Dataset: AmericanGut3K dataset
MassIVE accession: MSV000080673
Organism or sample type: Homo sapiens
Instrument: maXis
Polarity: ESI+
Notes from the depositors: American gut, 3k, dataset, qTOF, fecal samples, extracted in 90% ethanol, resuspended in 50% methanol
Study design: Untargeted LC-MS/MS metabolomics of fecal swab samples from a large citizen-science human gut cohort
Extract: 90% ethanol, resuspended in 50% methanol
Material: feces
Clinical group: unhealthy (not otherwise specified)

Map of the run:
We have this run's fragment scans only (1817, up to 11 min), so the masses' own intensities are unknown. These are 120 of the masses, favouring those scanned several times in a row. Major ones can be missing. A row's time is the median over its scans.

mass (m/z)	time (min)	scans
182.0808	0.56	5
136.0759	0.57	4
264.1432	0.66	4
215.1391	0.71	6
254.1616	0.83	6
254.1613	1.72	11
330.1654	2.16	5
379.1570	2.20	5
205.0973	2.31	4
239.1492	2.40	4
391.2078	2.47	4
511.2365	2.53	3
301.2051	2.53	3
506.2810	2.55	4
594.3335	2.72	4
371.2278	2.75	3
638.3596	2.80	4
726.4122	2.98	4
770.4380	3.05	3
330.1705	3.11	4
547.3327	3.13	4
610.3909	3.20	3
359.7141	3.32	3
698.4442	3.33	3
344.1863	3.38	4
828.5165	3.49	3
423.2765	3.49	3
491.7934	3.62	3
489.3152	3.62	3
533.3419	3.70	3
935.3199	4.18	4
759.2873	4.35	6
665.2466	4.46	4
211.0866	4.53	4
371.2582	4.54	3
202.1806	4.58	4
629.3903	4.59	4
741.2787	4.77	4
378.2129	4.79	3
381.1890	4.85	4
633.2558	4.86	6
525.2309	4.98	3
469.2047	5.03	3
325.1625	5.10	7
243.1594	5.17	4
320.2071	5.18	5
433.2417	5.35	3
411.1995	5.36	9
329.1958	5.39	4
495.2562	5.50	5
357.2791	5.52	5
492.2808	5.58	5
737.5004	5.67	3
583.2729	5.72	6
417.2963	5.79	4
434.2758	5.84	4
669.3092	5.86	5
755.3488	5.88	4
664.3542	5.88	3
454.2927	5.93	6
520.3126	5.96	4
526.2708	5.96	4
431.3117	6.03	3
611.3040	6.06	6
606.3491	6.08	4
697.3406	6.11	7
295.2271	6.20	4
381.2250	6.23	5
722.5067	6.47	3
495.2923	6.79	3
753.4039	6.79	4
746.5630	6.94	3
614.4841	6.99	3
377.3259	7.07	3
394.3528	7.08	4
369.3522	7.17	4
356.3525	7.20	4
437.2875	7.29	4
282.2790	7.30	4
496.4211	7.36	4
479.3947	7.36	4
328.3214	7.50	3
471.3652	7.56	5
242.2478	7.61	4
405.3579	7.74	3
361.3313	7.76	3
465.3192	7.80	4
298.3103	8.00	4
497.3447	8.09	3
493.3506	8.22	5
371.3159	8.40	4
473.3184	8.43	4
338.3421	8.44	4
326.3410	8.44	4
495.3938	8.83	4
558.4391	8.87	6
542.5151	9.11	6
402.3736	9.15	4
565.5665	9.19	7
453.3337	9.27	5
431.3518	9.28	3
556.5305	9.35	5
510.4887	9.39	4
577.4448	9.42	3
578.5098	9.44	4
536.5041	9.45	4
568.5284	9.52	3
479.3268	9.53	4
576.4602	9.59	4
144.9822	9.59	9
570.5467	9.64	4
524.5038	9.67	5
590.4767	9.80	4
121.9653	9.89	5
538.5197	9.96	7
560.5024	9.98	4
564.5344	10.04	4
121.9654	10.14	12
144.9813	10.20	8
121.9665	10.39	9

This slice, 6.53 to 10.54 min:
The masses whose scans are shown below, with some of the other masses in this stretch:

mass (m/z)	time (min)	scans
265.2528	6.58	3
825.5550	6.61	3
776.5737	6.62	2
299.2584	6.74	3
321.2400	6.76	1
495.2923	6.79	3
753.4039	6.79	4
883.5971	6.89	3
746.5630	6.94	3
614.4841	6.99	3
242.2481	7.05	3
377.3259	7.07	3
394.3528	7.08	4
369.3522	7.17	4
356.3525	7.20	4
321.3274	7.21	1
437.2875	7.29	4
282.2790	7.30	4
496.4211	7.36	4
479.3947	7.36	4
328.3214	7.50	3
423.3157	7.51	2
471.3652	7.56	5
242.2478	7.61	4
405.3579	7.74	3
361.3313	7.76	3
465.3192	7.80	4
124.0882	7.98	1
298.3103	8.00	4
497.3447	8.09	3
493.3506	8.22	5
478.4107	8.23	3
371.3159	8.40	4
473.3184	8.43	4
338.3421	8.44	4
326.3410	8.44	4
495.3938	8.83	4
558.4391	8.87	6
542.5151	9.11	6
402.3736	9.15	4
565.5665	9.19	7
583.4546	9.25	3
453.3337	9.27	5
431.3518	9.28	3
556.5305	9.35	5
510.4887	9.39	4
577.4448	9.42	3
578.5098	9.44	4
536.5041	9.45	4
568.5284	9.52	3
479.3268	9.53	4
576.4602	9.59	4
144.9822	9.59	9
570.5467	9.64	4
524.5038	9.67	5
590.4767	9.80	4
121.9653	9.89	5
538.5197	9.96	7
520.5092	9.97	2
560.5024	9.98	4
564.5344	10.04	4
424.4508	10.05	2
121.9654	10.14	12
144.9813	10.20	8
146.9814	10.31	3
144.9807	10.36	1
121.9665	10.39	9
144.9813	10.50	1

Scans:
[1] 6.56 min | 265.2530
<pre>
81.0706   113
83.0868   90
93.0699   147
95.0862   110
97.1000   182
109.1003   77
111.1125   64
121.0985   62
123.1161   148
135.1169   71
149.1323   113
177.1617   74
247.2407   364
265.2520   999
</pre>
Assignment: The ion is C18H33O+.

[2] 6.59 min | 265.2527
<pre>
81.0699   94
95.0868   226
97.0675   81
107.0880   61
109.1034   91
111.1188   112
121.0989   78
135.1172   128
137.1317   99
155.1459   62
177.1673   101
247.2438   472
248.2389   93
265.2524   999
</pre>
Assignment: The ion is C18H33O+.

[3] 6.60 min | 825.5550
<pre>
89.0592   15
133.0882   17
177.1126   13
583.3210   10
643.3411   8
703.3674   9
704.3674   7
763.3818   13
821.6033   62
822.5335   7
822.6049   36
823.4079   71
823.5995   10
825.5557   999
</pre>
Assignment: Best ion formula, uncertain: C40H82NaO15+. This ion alone may not settle the call.

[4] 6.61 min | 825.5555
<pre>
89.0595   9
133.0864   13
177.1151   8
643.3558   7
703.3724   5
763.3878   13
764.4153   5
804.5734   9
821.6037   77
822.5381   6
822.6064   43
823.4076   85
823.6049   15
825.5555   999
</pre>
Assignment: Best ion formula, uncertain: C40H82NaO15+. This ion alone may not settle the call.

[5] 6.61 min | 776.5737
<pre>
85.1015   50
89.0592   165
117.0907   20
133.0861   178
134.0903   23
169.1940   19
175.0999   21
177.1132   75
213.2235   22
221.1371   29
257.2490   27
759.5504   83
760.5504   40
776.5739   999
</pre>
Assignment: C38H82NO14+; most likely C38H78O14 as [M+NH4]+. No structure assigned. A better scan would help confirm this.
Fragment ions: m/z 85.1015 C6H13+ | m/z 89.0592 C4H9O2+ | m/z 117.0907 C6H13O2+ | m/z 169.1940 C12H25+ | m/z 175.0999 C11H13NO+• | m/z 776.5739 precursor
Possible structures for C38H78O14 [M+NH4]+ (probability): CCCCCCCCCCCCOCCOCCOCCOCCOCCOCCOCCOCCOCCOCCOCCOCCOCCO: 37% | something else: 63%

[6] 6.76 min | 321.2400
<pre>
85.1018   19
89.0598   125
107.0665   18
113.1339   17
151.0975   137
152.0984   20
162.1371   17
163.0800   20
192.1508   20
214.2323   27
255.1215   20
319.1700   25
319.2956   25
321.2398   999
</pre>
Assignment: Best ion formula, uncertain: C18H34NaO3+. A better scan would help confirm this.

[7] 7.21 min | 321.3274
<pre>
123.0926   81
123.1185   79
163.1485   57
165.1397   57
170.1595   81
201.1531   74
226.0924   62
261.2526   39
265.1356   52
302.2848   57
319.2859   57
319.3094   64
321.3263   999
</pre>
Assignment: Best ion formula, uncertain: C21H41N2+. A better scan would help confirm this.

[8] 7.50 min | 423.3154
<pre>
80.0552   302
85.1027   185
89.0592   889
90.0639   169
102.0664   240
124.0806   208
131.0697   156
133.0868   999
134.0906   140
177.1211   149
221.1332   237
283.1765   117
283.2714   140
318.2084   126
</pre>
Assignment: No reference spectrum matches. Formula: undetermined. By mass alone: 102.0664 C3H8N3O+.

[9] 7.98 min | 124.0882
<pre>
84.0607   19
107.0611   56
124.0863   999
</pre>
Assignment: Best ion formula, uncertain: C6H10N3+.
Fragment ions: m/z 107.0611 C6H7N2+ loss of NH3 | m/z 124.0863 precursor

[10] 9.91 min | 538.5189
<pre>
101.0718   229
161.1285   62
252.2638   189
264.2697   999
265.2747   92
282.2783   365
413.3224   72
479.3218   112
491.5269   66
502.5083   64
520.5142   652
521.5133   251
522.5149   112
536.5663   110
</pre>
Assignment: Cer 18:1;O2/16:0, C34H67NO3, [M+H]+; ceramide by its class-specific fragments. Double-bond positions are not determined.
Fragment ions: m/z 282.2783 C18H36NO+

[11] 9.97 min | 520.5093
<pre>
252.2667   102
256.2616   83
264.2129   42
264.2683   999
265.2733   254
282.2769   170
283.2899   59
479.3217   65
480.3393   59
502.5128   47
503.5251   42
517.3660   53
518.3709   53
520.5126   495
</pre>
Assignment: Elutes with scan 10, and the two masses fit one molecule, C34H67NO3, as [M+H]+ there and [M+H-H2O]+ here. That would make the ion C34H66NO2+.
Fragment ions: m/z 264.2683 C18H34N+ | m/z 520.5126 precursor

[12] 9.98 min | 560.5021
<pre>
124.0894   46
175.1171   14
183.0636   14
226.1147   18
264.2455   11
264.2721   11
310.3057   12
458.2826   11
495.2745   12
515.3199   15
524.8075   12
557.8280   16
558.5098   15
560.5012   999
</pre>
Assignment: Elutes with scan 10, and together they fit one molecule, C34H67NO3, as [M+H]+ there and [M+Na]+ here. From this scan alone: Best ion formula, uncertain: C36H66NO3+. A better scan would help confirm this.

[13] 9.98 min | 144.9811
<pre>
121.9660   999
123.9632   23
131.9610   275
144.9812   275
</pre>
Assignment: Likely inorganic or metal-containing ion.

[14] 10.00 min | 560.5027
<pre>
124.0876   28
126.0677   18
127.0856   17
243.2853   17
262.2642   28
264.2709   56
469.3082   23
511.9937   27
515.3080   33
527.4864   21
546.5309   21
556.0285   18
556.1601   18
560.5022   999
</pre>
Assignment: Comes out with scan 10, and the two masses fit one molecule, C34H67NO3, as [M+H]+ there and [M+Na]+ here. From this scan alone: Best ion formula, uncertain: C36H66NO3+. A better scan would help confirm this.

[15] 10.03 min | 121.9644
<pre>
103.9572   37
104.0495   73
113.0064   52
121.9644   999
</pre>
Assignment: Likely inorganic or metal-containing ion. A better scan would help confirm this.

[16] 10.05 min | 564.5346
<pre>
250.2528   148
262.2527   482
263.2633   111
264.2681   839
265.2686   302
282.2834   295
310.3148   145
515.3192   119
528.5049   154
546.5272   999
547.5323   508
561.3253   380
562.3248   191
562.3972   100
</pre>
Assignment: The ion is C36H70NO3+.

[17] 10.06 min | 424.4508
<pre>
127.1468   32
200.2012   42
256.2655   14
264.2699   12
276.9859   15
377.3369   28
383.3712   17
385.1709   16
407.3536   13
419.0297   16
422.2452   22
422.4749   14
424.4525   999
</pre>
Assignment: Best ion formula, uncertain: C28H58NO+. A better scan would help confirm this.

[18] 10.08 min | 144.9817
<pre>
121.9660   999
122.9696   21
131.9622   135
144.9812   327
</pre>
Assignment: Likely inorganic or metal-containing ion.

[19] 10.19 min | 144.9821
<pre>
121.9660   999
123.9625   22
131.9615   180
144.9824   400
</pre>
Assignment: Likely inorganic or metal-containing ion.

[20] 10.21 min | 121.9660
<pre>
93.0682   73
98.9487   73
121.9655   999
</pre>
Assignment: Likely inorganic or metal-containing ion. A better scan would help confirm this.

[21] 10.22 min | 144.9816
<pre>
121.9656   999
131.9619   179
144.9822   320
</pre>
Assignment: The ion is C2H7ClO3P+. A better scan would help confirm this. Some main peaks are unassigned, so the spectrum may be mixed.

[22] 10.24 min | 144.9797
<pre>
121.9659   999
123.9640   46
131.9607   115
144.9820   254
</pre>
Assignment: Likely inorganic or metal-containing ion. A better scan would help confirm this.

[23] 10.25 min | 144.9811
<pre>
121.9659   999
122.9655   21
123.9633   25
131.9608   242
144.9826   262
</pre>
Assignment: Likely inorganic or metal-containing ion.

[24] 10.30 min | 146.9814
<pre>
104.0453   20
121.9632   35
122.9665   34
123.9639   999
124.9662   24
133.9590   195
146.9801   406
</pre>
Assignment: Likely inorganic or metal-containing ion.

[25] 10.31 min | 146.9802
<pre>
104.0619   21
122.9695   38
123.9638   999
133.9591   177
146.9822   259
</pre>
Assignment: Likely inorganic or metal-containing ion.

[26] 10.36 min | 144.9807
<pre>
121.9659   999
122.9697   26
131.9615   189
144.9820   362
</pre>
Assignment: Likely inorganic or metal-containing ion.

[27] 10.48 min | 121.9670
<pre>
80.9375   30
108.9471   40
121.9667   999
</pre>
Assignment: Likely inorganic or metal-containing ion. A better scan would help confirm this.

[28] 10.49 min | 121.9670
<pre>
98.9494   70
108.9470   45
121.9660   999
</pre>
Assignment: Likely inorganic or metal-containing ion. A better scan would help confirm this.

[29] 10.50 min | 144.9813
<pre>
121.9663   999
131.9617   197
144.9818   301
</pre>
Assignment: Likely inorganic or metal-containing ion.

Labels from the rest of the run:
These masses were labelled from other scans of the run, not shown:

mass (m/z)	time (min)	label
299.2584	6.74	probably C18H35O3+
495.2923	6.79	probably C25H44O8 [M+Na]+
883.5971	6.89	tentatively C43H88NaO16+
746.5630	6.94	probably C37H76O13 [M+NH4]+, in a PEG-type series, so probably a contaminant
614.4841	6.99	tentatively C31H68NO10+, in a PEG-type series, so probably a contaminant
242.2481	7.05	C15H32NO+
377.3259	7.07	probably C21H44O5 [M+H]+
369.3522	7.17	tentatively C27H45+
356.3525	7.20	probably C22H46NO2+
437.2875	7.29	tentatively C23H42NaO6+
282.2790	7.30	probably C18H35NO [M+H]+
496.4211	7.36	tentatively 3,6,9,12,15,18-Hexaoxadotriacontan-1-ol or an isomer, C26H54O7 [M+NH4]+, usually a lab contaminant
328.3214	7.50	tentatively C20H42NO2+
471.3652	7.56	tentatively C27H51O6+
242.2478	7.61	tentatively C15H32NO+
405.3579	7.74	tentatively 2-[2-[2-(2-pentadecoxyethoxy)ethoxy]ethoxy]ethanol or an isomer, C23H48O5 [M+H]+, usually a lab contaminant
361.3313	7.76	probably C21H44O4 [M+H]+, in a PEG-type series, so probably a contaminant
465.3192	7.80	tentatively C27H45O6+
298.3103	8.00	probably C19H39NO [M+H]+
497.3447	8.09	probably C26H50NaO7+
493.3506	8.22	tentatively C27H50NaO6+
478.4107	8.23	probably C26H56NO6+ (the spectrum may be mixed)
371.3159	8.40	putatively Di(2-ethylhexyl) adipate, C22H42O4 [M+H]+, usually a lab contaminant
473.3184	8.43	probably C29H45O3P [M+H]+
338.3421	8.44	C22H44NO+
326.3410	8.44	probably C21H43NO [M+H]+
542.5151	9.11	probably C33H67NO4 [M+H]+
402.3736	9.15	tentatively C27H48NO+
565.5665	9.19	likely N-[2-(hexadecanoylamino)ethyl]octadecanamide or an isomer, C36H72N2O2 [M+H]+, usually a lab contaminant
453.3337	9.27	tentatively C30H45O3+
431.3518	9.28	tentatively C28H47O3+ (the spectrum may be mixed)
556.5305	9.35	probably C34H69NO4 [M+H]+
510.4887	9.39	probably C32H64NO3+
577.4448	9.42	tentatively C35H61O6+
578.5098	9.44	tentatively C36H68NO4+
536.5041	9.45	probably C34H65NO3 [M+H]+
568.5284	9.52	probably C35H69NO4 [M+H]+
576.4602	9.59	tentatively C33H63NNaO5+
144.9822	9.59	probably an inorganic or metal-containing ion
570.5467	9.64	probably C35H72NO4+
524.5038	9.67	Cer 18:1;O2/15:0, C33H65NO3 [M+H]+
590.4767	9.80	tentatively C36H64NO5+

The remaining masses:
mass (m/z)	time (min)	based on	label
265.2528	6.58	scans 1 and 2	probably C18H33O+
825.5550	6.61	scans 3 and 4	tentatively C40H82NaO15+, in a PEG-type series, so probably a contaminant
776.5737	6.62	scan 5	probably C38H78O14 [M+NH4]+, in a PEG-type series, so probably a contaminant
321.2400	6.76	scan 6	tentatively C18H34NaO3+
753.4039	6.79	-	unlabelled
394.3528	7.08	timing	probably [M+NH4]+ of the molecule that gives 377.3259 (C21H44O5)
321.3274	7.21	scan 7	tentatively C21H41N2+
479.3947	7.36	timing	probably [M+H]+ of the molecule that gives 496.4211 (tentatively 3,6,9,12,15,18-Hexaoxadotriacontan-1-ol or an isomer), usually a lab contaminant
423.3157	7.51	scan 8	unlabelled
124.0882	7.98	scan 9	tentatively C6H10N3+
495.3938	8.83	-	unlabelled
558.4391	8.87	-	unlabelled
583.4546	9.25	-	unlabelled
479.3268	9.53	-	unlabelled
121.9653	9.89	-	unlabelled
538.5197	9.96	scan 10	Cer 18:1;O2/16:0, C34H67NO3 [M+H]+
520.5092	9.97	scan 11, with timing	probably [M+H-H2O]+ of the molecule that gives 538.5197 (Cer 18:1;O2/16:0)
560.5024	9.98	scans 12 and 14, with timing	tentatively C36H66NO3+, though it may just be [M+Na]+ of the molecule that gives 538.5197 (Cer 18:1;O2/16:0)
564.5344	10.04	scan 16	probably C36H70NO3+
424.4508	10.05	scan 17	tentatively C28H58NO+
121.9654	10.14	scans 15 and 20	probably an inorganic or metal-containing ion
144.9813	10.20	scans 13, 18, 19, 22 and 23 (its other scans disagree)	probably an inorganic or metal-containing ion
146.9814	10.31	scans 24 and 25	probably an inorganic or metal-containing ion
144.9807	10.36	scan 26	probably an inorganic or metal-containing ion
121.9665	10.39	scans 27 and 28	probably an inorganic or metal-containing ion
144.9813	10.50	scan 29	probably an inorganic or metal-containing ion

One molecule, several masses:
- At 7.07 min, 2 masses probably come from one molecule, C21H44O5: 377.3259 [M+H]+ and 394.3528 [M+NH4]+.
- At 7.36 min, 2 masses probably come from one molecule, tentatively 3,6,9,12,15,18-Hexaoxadotriacontan-1-ol or an isomer (C26H54O7), usually a lab contaminant: 496.4211 [M+NH4]+ and 479.3947 [M+H]+.
- At 9.96 min, 2 masses probably come from one molecule, Cer 18:1;O2/16:0 (C34H67NO3): 538.5197 [M+H]+ and 520.5092 [M+H-H2O]+.